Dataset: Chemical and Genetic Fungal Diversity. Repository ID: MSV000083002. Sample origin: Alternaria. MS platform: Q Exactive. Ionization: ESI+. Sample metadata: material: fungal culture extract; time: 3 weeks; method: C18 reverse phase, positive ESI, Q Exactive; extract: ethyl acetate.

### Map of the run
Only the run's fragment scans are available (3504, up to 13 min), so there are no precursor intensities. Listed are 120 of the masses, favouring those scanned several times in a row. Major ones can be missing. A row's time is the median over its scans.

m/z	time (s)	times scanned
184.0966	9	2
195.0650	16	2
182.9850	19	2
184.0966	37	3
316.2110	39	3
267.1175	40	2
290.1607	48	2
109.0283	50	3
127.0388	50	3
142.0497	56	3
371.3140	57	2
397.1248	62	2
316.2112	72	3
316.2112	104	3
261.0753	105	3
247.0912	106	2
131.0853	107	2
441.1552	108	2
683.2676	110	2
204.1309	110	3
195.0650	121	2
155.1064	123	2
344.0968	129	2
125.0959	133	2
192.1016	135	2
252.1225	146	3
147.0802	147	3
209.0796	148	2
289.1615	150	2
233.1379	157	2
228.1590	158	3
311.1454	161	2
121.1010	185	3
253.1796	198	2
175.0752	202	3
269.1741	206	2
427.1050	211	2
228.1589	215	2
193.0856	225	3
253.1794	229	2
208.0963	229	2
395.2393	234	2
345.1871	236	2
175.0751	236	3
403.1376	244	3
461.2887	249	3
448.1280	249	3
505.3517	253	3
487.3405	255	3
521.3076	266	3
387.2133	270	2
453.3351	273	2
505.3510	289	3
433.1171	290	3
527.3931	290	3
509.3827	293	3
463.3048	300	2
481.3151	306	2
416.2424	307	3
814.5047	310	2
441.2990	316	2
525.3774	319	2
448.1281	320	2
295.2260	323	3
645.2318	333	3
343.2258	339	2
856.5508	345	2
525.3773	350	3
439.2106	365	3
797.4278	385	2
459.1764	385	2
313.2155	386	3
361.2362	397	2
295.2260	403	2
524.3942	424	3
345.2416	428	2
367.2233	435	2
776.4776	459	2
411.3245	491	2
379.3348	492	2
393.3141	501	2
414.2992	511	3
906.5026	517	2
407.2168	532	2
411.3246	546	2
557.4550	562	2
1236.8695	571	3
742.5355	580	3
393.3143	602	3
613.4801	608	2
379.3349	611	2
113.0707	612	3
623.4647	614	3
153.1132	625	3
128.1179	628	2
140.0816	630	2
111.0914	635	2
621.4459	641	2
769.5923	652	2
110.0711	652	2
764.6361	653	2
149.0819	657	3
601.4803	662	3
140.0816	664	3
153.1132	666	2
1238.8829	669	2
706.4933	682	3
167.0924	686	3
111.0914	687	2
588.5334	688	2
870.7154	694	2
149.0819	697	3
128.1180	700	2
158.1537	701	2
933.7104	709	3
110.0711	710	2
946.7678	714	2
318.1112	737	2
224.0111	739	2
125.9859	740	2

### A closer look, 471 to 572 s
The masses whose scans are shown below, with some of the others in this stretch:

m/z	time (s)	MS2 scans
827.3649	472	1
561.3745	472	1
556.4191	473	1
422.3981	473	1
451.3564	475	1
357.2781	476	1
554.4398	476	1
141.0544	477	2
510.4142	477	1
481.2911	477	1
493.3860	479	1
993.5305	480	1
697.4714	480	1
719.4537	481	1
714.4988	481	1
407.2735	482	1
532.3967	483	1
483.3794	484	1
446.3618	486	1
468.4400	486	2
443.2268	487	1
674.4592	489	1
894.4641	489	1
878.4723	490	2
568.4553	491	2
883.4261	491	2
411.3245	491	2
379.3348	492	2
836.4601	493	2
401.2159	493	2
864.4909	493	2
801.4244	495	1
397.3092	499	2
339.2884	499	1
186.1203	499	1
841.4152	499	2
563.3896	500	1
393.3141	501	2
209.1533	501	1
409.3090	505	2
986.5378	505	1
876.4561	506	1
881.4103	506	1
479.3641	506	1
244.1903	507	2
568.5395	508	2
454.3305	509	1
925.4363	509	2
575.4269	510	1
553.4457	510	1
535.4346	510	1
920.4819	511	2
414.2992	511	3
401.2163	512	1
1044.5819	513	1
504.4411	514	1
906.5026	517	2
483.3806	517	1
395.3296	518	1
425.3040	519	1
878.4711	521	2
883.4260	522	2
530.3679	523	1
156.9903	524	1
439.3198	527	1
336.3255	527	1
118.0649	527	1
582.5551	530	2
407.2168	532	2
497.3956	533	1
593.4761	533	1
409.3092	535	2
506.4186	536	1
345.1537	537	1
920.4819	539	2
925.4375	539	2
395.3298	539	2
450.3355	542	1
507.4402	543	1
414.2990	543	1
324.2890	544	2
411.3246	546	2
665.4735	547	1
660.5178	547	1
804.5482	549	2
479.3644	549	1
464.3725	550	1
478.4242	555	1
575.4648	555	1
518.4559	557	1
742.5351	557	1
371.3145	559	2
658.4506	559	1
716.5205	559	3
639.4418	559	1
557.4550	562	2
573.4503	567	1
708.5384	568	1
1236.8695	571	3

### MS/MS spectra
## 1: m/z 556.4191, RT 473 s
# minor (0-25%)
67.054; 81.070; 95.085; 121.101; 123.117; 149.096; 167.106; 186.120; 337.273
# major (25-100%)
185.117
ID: Best ion formula, uncertain: C31H58NO7+.
Assigned peaks:
- 337.273: C21H37O3+
- 185.117: C10H17O3+
- 167.106: C10H15O2+
- 123.117: C9H15+
- 81.070: C6H9+

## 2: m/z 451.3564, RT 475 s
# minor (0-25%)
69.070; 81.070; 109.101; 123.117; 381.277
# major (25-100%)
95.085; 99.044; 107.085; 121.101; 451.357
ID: Ion formula C31H47O2+; adduct and structure open. Confidence 1.00. Class: Prenol lipids.
Assigned peaks:
- 451.357: precursor
- 381.277: C26H37O2+ (C5H10 lost)
- 123.117: C9H15+
- 109.101: C8H13+
- 107.085: C8H11+
- 99.044: C5H7O2+
- 95.085: C7H11+
- 81.070: C6H9+
- 69.070: C5H9+

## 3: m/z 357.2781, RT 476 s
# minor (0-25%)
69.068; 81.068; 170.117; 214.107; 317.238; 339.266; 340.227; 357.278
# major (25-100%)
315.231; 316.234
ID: Precursor loses C3H6 to 315.231.

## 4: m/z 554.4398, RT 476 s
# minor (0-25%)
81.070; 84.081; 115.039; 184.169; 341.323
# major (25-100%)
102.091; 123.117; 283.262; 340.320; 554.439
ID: Ion formula C32H60NO6+; adduct and structure open. Confidence 0.96. Class: Fatty Acyls.
Assigned peaks:
- 554.439: precursor
- 340.320: C21H42NO2+
- 283.262: C18H35O2+
- 184.169: C11H22NO+
- 123.117: C9H15+
- 115.039: C5H7O3+
- 102.091: C5H12NO+
- 84.081: C5H10N+
- 81.070: C6H9+

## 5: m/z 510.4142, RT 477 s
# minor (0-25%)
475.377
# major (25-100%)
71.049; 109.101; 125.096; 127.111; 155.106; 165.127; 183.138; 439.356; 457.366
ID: Ion formula C30H56NO5+; adduct and structure open. Confidence 0.99.
Assigned peaks:
- 475.377: C30H51O4+ (H2O + NH3 lost)
- 457.366: C30H49O3+ (2 H2O + NH3 lost)
- 439.356: C30H47O2+
- 183.138: C11H19O2+
- 165.127: C11H17O+
- 155.106: C9H15O2+
- 127.111: C8H15O+
- 125.096: C8H13O+
- 109.101: C8H13+
- 71.049: C4H7O+

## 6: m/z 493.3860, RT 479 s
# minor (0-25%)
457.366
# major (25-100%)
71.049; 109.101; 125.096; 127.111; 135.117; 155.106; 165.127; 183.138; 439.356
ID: By mass alone: 165.127 C11H17O+, 155.106 C9H15O2+, 135.117 C10H15+, 127.111 C8H15O+, 125.096 C8H13O+, 109.101 C8H13+, 71.049 C4H7O+.

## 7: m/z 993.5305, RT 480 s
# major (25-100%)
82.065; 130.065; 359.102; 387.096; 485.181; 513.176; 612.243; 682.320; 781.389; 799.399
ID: By mass alone: 130.065 C9H8N+, 82.065 C5H8N+. Possible markers: 130.065 (indole methylene).

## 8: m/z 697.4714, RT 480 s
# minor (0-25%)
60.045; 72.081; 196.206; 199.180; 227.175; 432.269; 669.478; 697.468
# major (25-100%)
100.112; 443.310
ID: Best ion formula, uncertain: C36H65N4O9+. This ion alone may not settle the call. Confidence 0.53.
Assigned peaks:
- 697.468: precursor
- 669.478: C35H65N4O8+ (CO lost)
- 443.310: C23H43N2O6+
- 432.269: C20H38N3O7+
- 227.175: C12H23N2O2+
- 199.180: C11H23N2O+
- 196.206: C13H26N+
- 100.112: C6H14N+
- 72.081: C4H10N+
- 60.045: C2H6NO+

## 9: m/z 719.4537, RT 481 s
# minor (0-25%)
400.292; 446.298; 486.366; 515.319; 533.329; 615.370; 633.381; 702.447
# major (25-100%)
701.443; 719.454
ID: C36H64N4NaO9+; most likely C36H64N4O9 as [M+Na]+. No structure assigned. This ion alone may not settle the call. Confidence 0.91.
Assigned peaks:
- 719.454: precursor
- 701.443: C36H62N4NaO8+ (H2O lost)
- 633.381: C31H54N4NaO8+ (C5H10O lost)
- 615.370: C31H52N4NaO7+ (C5H12O2 lost)
- 533.329: C26H46N4NaO6+ (C10H18O3 lost)
- 486.366: C27H49N3NaO3+
- 446.298: C23H41N3NaO4+
- 400.292: C22H39N3NaO2+

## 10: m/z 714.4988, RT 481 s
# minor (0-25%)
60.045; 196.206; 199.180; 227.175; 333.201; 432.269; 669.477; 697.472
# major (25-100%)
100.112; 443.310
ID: Comes out with scan 9, and the two masses fit one molecule, C36H64N4O9, as [M+Na]+ there and [M+NH4]+ here. That would make the ion C36H68N5O9+.
Assigned peaks:
- 697.472: C36H65N4O9+ (NH3 lost)
- 669.477: C35H65N4O8+ (CH3NO lost)
- 443.310: C23H43N2O6+
- 432.269: C20H38N3O7+
- 333.201: C15H29N2O6+
- 227.175: C12H23N2O2+
- 199.180: C11H23N2O+
- 196.206: C13H26N+
- 100.112: C6H14N+
- 60.045: C2H6NO+

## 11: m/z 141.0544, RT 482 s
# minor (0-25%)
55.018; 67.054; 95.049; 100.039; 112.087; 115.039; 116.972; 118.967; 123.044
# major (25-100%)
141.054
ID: Precursor loses H2O to 123.044, CH2O2 to 95.049, C2H2O3 to 67.054. By mass alone: 123.044 C7H7O2+, 115.039 C5H7O3+, 100.039 C4H6NO2+, 95.049 C6H7O+, 67.054 C5H7+, 55.018 C3H3O+.

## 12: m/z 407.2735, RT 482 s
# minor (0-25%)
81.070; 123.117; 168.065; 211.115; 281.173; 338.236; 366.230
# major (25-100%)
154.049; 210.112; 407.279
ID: By mass alone: 168.065 C8H10NO3+, 154.049 C7H8NO3+, 123.117 C9H15+, 81.070 C6H9+.

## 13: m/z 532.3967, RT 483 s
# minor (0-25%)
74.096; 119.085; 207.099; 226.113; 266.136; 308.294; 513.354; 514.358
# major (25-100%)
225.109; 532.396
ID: Best ion formula, uncertain: C32H54NO5+. This scan alone may not settle the call.

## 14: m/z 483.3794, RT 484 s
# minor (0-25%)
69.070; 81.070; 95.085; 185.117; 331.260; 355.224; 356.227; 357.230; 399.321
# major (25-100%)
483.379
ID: Best ion formula, uncertain: C30H52NaO3+. This scan alone may not settle the call. Confidence 0.76.
Assigned peaks:
- 483.379: precursor
- 355.224: C21H32NaO3+ (C9H20 lost)
- 331.260: C20H36NaO2+ (C10H16O lost)
- 185.117: C10H17O3+
- 95.085: C7H11+
- 81.070: C6H9+
- 69.070: C5H9+

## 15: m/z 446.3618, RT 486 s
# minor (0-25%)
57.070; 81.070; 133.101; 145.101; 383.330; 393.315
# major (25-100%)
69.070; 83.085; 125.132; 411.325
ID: C28H48NO3+; most likely C28H44O3 as [M+NH4]+. No structure assigned. Confidence 0.98.
Assigned peaks:
- 411.325: C28H43O2+ (H2O + NH3 lost)
- 393.315: C28H41O+ (2 H2O + NH3 lost)
- 383.330: C27H43O+ (CH5NO2 lost)
- 145.101: C11H13+
- 133.101: C10H13+
- 125.132: C9H17+
- 83.085: C6H11+
- 81.070: C6H9+
- 69.070: C5H9+
- 57.070: C4H9+

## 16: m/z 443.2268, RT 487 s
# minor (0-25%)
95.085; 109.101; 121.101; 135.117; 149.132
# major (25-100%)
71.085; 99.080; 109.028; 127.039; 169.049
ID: Best ion formula, uncertain: C22H35O9+. Confidence 0.83.
Assigned peaks:
- 169.049: C8H9O4+
- 149.132: C11H17+
- 135.117: C10H15+
- 127.039: C6H7O3+
- 109.101: C8H13+
- 109.028: C6H5O2+
- 99.080: C6H11O+
- 95.085: C7H11+
- 71.085: C5H11+

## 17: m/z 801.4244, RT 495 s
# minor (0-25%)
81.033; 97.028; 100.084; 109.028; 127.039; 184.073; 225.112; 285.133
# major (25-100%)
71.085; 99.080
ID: Best ion formula, uncertain: C40H65O16+. Confidence 0.51.
Assigned peaks:
- 285.133: C14H21O6+
- 127.039: C6H7O3+
- 109.028: C6H5O2+
- 99.080: C6H11O+
- 81.033: C5H5O+
- 71.085: C5H11+

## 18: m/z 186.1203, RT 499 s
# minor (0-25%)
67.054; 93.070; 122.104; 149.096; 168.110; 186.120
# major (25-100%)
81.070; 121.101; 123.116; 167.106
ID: C10H17O3+; most likely C10H16O3 as [M+H]+. No structure assigned. What was isolated is the M+1 isotope of that ion. Confidence 0.88.

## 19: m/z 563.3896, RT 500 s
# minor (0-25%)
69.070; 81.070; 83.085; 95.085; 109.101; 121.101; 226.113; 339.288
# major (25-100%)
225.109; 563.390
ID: By mass alone: 109.101 C8H13+, 95.085 C7H11+, 83.085 C6H11+, 81.070 C6H9+, 69.070 C5H9+.

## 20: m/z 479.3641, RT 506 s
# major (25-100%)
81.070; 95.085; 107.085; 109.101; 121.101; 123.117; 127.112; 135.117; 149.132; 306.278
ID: By mass alone: 149.132 C11H17+, 135.117 C10H15+, 127.112 C8H15O+, 123.117 C9H15+, 109.101 C8H13+, 107.085 C8H11+, 95.085 C7H11+, 81.070 C6H9+.

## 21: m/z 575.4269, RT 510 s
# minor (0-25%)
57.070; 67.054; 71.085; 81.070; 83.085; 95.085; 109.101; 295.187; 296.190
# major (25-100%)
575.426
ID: Formula candidates: C33H60NaO6+ 0.24. By mass alone: 109.101 C8H13+, 95.085 C7H11+, 81.070 C6H9+, 71.085 C5H11+, 67.054 C5H7+, 57.070 C4H9+.

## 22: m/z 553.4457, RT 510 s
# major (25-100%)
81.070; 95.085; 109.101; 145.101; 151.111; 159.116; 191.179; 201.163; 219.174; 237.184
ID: Formula candidates: C33H61O6+ 0.83. Under C33H61O6+: fragment formulas: 237.184 C15H25O2+, 219.174 C15H23O+, 201.163 C15H21+, 191.179 C14H23+, 159.116 C12H15+, 151.111 C10H15O+, 145.101 C11H13+, 109.101 C8H13+, 95.085 C7H11+, 81.070 C6H9+.

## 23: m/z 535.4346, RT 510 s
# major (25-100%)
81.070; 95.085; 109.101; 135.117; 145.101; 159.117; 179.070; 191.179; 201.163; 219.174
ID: Best ion formula, uncertain: C33H59O5+. Confidence 0.61.
Assigned peaks:
- 219.174: C15H23O+
- 201.163: C15H21+
- 191.179: C14H23+
- 179.070: C10H11O3+
- 159.117: C12H15+
- 145.101: C11H13+
- 135.117: C10H15+
- 109.101: C8H13+
- 95.085: C7H11+
- 81.070: C6H9+

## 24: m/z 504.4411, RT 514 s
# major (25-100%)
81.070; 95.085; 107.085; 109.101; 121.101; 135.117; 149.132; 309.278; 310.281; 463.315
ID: C32H58NO3+; most likely C32H54O3 as [M+NH4]+. No structure assigned. Confidence 0.75.
Assigned peaks:
- 309.278: C20H37O2+ (C12H21NO lost)
- 149.132: C11H17+
- 135.117: C10H15+
- 109.101: C8H13+
- 107.085: C8H11+
- 95.085: C7H11+
- 81.070: C6H9+

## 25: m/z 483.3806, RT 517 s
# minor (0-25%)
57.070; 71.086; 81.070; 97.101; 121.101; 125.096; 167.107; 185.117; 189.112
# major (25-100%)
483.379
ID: Best ion formula, uncertain: C30H52NaO3+. This ion alone may not settle the call. Confidence 0.53.
Assigned peaks:
- 483.379: precursor
- 185.117: C10H17O3+
- 167.107: C10H15O2+
- 125.096: C8H13O+
- 97.101: C7H13+
- 81.070: C6H9+
- 71.086: C5H11+
- 57.070: C4H9+

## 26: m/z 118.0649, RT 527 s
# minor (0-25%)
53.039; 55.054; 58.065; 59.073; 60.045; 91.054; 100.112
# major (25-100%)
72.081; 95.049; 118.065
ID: Best ion formula, uncertain: C8H8N+.

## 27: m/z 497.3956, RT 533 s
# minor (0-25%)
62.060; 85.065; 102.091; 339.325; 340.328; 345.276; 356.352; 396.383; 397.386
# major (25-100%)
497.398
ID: Ion formula C31H54NaO3+; adduct and structure open. This ion alone may not settle the call.

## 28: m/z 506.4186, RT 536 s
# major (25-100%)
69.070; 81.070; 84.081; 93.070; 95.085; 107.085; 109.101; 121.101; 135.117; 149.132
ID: Best ion formula, uncertain: C31H56NO4+. Confidence 0.76.
Assigned peaks:
- 149.132: C11H17+
- 135.117: C10H15+
- 109.101: C8H13+
- 107.085: C8H11+
- 95.085: C7H11+
- 93.070: C7H9+
- 81.070: C6H9+
- 69.070: C5H9+

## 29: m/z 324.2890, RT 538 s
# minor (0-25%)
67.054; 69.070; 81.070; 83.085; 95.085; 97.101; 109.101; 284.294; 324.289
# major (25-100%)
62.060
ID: Tentatively the lipid NAE 18:2 (C20H37NO2, [M+H]+). Confidence 0.68.
Assigned peaks:
- 324.289: precursor
- 109.101: C8H13+
- 97.101: C7H13+
- 95.085: C7H11+
- 83.085: C6H11+
- 81.070: C6H9+
- 69.070: C5H9+
- 67.054: C5H7+
- 62.060: C2H8NO+

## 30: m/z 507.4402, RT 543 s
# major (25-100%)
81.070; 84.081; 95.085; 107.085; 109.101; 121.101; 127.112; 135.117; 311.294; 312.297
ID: By mass alone: 135.117 C10H15+, 127.112 C8H15O+, 109.101 C8H13+, 107.085 C8H11+, 95.085 C7H11+, 84.081 C5H10N+, 81.070 C6H9+. Possible markers: 84.081 (lysine or pipecolate immonium).

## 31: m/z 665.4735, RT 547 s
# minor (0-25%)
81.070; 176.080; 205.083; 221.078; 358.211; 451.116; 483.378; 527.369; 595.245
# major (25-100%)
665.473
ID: C40H66NaO6+; most likely C40H66O6 as [M+Na]+. No structure assigned. This ion alone may not settle the call. Confidence 0.73.
Assigned peaks:
- 665.473: precursor
- 527.369: C31H52NaO5+ (C9H14O lost)
- 358.211: C20H31NaO4+•
- 221.078: C10H14NaO4+
- 205.083: C10H14NaO3+
- 81.070: C6H9+

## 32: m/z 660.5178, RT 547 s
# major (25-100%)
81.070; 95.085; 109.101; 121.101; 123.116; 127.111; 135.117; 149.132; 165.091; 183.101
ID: Elutes with scan 31, and together they fit one molecule, C40H66O6, as [M+Na]+ there and [M+NH4]+ here. The ion is then C40H70NO6+.
Assigned peaks:
- 183.101: C10H15O3+
- 165.091: C10H13O2+
- 149.132: C11H17+
- 135.117: C10H15+
- 127.111: C8H15O+
- 123.116: C9H15+
- 109.101: C8H13+
- 95.085: C7H11+
- 81.070: C6H9+

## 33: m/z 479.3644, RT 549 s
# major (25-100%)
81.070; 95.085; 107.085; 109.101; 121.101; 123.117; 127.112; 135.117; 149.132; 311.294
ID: Formula candidates: C29H52O3P+ 0.12. By mass alone: 149.132 C11H17+, 135.117 C10H15+, 127.112 C8H15O+, 123.117 C9H15+, 109.101 C8H13+, 107.085 C8H11+, 95.085 C7H11+, 81.070 C6H9+.

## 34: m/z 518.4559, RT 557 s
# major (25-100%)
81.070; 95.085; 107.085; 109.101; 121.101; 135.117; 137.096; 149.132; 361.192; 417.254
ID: C33H60NO3+; most likely C33H56O3 as [M+NH4]+. No structure assigned. This scan alone may not settle the call. Confidence 0.71.
Assigned peaks:
- 149.132: C11H17+
- 137.096: C9H13O+
- 135.117: C10H15+
- 109.101: C8H13+
- 107.085: C8H11+
- 95.085: C7H11+
- 81.070: C6H9+

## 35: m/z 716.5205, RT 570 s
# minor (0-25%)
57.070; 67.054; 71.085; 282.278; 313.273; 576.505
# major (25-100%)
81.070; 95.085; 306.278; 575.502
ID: [M+H]+ of PE 34:2, C39H74NO8P (rule-based lipid annotation).
Assigned peaks:
- 575.502: C37H67O4+ (C2H8NO4P lost)
- 313.273: C19H37O3+
- 306.278: C20H36NO+
- 282.278: C18H36NO+
- 95.085: C7H11+
- 81.070: C6H9+
- 71.085: C5H11+
- 67.054: C5H7+
- 57.070: C4H9+

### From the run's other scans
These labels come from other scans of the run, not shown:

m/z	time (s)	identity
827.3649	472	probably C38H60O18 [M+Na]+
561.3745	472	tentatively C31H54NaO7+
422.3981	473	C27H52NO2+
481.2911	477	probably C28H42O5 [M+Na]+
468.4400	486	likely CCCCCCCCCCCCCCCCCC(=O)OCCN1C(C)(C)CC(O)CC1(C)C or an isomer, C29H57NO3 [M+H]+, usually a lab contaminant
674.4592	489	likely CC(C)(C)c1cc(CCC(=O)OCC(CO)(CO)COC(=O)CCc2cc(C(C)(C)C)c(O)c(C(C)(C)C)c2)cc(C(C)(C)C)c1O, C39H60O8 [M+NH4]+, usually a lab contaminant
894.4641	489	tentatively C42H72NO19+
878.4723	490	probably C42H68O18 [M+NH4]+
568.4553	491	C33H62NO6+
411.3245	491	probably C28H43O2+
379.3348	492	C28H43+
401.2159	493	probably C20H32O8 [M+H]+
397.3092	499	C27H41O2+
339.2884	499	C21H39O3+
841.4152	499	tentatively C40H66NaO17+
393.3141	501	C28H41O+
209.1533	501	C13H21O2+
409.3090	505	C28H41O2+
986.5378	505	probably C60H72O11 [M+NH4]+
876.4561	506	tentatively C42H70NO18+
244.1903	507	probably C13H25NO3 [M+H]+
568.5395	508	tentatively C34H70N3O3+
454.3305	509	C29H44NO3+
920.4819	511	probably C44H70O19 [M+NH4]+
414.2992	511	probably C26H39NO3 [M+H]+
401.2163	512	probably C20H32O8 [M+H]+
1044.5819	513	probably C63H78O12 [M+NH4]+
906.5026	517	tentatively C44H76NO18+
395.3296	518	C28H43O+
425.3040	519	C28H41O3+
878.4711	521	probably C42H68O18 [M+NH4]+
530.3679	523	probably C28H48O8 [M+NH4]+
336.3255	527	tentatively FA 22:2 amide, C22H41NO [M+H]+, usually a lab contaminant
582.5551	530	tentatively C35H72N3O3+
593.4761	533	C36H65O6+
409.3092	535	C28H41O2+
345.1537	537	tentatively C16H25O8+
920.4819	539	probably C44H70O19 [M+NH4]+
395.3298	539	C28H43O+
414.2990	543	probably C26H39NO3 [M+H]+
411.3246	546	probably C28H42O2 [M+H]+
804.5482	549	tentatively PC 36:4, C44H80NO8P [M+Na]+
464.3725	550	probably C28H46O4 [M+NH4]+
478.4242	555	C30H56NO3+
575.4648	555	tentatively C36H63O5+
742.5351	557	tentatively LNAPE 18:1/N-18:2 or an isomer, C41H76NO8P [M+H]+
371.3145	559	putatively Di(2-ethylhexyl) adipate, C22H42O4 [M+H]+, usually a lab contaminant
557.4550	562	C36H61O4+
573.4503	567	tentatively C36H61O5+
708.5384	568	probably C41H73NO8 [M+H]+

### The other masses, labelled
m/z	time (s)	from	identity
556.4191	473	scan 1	tentatively C31H58NO7+
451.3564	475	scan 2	C31H47O2+
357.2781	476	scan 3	not assigned
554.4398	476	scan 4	C32H60NO6+
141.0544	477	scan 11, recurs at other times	not assigned (perhaps background, or a peak's tail)
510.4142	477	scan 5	C30H56NO5+
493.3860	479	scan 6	not assigned
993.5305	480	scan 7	not assigned
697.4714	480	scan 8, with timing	probably [M+H]+ of the molecule that gives 714.4988 (C36H64N4O9)
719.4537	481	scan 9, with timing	probably [M+Na]+ of the molecule that gives 714.4988 (C36H64N4O9)
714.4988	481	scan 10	probably C36H64N4O9 [M+NH4]+
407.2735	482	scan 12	not assigned
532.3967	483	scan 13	tentatively C32H54NO5+
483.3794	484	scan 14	tentatively C30H52NaO3+
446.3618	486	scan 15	probably C28H44O3 [M+NH4]+
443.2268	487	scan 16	tentatively C22H35O9+
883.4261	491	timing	probably [M+Na]+ of the molecule that gives 878.4723 (C42H68O18)
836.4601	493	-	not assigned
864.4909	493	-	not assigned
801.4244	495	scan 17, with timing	probably [2M+H]+ of the molecule that gives 401.2159 (C20H32O8)
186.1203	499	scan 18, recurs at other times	perhaps an isotope peak of C10H17O3+ (perhaps background, or a peak's tail)
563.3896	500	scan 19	not assigned
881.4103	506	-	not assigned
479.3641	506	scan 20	not assigned
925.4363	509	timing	probably [M+Na]+ of the molecule that gives 920.4819 (C44H70O19)
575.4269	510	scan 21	not assigned
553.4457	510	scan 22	not assigned
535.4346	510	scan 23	tentatively C33H59O5+
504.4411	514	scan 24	probably C32H54O3 [M+NH4]+
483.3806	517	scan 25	tentatively C30H52NaO3+
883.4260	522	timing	probably [M+Na]+ of the molecule that gives 878.4711 (C42H68O18)
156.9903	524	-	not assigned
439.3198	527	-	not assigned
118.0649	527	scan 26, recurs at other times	tentatively C8H8N+ (perhaps background, or a peak's tail)
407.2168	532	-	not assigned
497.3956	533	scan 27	probably C31H54NaO3+
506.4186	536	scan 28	tentatively C31H56NO4+
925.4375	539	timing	probably [M+Na]+ of the molecule that gives 920.4819 (C44H70O19)
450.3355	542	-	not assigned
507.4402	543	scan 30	not assigned
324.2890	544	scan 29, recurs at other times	tentatively NAE 18:2, C20H37NO2 [M+H]+ (perhaps background, or a peak's tail)
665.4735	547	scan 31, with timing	probably [M+Na]+ of the molecule that gives 660.5178 (C40H66O6)
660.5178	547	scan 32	probably C40H66O6 [M+NH4]+
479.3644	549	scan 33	not assigned
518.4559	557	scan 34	probably C33H56O3 [M+NH4]+
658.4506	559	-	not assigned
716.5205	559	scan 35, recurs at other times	PE 34:2, C39H74NO8P [M+H]+ (perhaps background, or a peak's tail)
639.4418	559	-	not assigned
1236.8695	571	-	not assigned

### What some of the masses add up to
- At 481 s, 3 masses probably come from one molecule, C36H64N4O9: 714.4988 [M+NH4]+, 697.4714 [M+H]+ and 719.4537 [M+Na]+.
- At 490 s, 2 masses probably come from one molecule, C42H68O18: 878.4723 [M+NH4]+ and 883.4261 [M+Na]+.
- At 493 s, 2 masses probably come from one molecule, C20H32O8: 401.2159 [M+H]+ and 801.4244 [2M+H]+.
- At 511 s, 2 masses probably come from one molecule, C44H70O19: 920.4819 [M+NH4]+ and 925.4363 [M+Na]+.
- At 521 s, 2 masses probably come from one molecule, C42H68O18: 878.4711 [M+NH4]+ and 883.4260 [M+Na]+.
- At 539 s, 2 masses probably come from one molecule, C44H70O19: 920.4819 [M+NH4]+ and 925.4375 [M+Na]+.
- At 547 s, 2 masses probably come from one molecule, C40H66O6: 660.5178 [M+NH4]+ and 665.4735 [M+Na]+.